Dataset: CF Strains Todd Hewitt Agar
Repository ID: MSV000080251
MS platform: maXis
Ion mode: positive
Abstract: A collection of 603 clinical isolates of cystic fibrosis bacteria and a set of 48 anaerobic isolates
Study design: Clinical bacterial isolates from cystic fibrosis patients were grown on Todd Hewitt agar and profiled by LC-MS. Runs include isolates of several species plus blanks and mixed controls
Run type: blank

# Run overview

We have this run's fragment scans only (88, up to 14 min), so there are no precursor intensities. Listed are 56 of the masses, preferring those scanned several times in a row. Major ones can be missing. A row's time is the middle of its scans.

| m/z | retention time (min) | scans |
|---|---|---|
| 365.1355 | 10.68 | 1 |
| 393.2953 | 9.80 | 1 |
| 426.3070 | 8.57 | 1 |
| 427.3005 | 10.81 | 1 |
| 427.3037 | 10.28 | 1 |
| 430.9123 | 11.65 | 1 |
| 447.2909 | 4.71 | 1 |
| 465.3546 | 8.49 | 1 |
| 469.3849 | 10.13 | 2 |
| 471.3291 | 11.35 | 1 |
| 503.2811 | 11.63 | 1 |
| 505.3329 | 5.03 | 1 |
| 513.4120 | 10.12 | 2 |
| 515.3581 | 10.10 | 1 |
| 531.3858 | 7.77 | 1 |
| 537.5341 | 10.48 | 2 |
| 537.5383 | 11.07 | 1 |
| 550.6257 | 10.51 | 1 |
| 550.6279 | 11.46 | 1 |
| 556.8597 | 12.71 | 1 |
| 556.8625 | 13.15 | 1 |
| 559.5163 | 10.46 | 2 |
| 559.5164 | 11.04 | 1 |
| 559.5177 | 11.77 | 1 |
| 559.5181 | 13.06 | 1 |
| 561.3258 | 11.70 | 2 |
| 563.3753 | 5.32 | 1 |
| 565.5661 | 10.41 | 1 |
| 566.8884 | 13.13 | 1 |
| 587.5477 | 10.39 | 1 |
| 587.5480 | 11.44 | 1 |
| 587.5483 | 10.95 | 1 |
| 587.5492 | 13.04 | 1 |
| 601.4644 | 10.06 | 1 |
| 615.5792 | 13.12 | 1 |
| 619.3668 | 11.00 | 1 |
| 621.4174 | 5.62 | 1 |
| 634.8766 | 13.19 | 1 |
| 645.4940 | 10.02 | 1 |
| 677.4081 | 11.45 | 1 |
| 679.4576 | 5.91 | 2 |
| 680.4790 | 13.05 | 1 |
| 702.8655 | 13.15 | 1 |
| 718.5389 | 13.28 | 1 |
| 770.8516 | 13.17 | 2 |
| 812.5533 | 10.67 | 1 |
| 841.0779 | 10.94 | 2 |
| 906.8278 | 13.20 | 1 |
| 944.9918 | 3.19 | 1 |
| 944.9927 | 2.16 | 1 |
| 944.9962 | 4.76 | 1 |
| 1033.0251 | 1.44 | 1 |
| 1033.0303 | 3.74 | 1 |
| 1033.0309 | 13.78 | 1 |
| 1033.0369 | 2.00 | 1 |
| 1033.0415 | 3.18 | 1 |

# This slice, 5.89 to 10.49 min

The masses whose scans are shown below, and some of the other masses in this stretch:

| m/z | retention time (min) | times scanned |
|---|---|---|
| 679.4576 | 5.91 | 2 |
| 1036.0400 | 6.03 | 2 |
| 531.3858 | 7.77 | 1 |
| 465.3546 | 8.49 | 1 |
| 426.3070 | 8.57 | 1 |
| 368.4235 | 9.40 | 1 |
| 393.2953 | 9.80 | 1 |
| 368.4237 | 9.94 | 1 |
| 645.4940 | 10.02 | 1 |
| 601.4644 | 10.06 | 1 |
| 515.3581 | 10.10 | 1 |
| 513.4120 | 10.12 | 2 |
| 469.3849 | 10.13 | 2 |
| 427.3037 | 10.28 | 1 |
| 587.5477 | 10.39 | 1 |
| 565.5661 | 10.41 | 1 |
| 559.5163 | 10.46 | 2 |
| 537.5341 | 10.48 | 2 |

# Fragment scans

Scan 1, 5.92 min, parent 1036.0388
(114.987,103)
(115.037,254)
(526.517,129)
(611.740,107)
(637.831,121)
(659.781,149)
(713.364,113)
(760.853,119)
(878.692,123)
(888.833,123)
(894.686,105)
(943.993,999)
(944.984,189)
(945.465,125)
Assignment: No formula scored well. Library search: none.

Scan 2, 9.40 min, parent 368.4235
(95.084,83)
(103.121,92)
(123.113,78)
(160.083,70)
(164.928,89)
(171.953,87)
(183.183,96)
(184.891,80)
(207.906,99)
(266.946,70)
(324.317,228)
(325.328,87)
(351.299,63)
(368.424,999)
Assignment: Best ion formula, uncertain: C25H54N+. A better scan would help confirm this.

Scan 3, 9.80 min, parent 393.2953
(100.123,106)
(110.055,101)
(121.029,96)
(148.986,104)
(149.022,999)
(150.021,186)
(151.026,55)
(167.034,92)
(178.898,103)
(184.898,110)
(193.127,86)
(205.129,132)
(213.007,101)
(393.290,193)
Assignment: Ion formula C22H42NaO4+; adduct and structure open. A better scan would help confirm this.

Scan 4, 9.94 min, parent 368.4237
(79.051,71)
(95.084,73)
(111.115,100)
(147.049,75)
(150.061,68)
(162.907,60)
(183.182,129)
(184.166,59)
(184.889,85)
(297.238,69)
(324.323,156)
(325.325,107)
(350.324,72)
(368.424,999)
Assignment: Best ion formula, uncertain: C25H54N+. A better scan would help confirm this.

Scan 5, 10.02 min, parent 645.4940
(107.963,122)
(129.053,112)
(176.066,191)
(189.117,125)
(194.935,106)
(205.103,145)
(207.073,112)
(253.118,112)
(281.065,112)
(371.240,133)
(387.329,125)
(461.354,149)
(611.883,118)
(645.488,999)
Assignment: Best ion formula, uncertain: C34H70NaO9+. This ion alone may not settle the call.

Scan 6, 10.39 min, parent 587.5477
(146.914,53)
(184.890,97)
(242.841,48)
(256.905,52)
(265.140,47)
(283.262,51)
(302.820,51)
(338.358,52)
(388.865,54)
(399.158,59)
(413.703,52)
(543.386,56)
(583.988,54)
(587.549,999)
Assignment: Best ion formula, uncertain: C36H72N2NaO2+. This ion alone may not settle the call.

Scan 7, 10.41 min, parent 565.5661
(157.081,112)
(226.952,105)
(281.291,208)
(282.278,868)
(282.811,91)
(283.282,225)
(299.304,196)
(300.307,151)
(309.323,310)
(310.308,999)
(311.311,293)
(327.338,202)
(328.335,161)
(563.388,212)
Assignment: Tentatively N-[2-(hexadecanoylamino)ethyl]octadecanamide, CCCCCCCCCCCCCCCCCC(=O)NCCNC(=O)CCCCCCCCCCCCCCC or a related isomer (C36H72N2O2, [M+H]+). A better scan would help confirm this.
Assigned peaks:
  327.338 = C20H43N2O+
  310.308 = C20H40NO+
  299.304 = C18H39N2O+
  282.278 = C18H36NO+

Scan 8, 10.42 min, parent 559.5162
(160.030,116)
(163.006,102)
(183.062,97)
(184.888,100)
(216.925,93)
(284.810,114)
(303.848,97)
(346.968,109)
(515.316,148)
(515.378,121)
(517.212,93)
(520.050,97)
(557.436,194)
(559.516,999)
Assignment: Best ion formula, uncertain: C34H68N2NaO2+. This ion alone may not settle the call.

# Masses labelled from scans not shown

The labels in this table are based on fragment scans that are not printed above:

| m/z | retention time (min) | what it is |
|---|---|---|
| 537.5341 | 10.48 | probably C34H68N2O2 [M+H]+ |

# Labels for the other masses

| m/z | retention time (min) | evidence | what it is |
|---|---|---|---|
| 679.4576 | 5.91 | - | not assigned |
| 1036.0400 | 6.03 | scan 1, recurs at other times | not assigned (perhaps background, or a peak's tail) |
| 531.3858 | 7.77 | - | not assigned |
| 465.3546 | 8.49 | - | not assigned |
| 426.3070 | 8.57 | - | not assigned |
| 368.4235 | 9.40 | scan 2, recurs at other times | tentatively C25H54N+ (perhaps background, or a peak's tail) |
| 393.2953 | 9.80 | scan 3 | probably C22H42NaO4+ |
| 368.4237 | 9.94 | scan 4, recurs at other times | tentatively C25H54N+ (perhaps background, or a peak's tail) |
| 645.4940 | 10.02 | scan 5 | tentatively C34H70NaO9+ |
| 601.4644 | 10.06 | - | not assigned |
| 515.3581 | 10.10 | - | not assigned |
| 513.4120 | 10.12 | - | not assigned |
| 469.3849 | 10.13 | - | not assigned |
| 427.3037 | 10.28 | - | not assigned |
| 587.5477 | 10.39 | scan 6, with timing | probably [M+Na]+ of the molecule that gives 565.5661 (tentatively N-[2-(hexadecanoylamino)ethyl]octadecanamide or an isomer), usually a lab contaminant |
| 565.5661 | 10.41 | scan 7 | tentatively N-[2-(hexadecanoylamino)ethyl]octadecanamide or an isomer, C36H72N2O2 [M+H]+, usually a lab contaminant |
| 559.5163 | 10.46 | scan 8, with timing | probably [M+Na]+ of the molecule that gives 537.5341 (C34H68N2O2) |

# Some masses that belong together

- At 10.41 min, 2 masses probably come from one molecule, tentatively N-[2-(hexadecanoylamino)ethyl]octadecanamide or an isomer (C36H72N2O2), usually a lab contaminant: 565.5661 [M+H]+ and 587.5477 [M+Na]+.
- At 10.48 min, 2 masses probably come from one molecule, C34H68N2O2: 537.5341 [M+H]+ and 559.5163 [M+Na]+.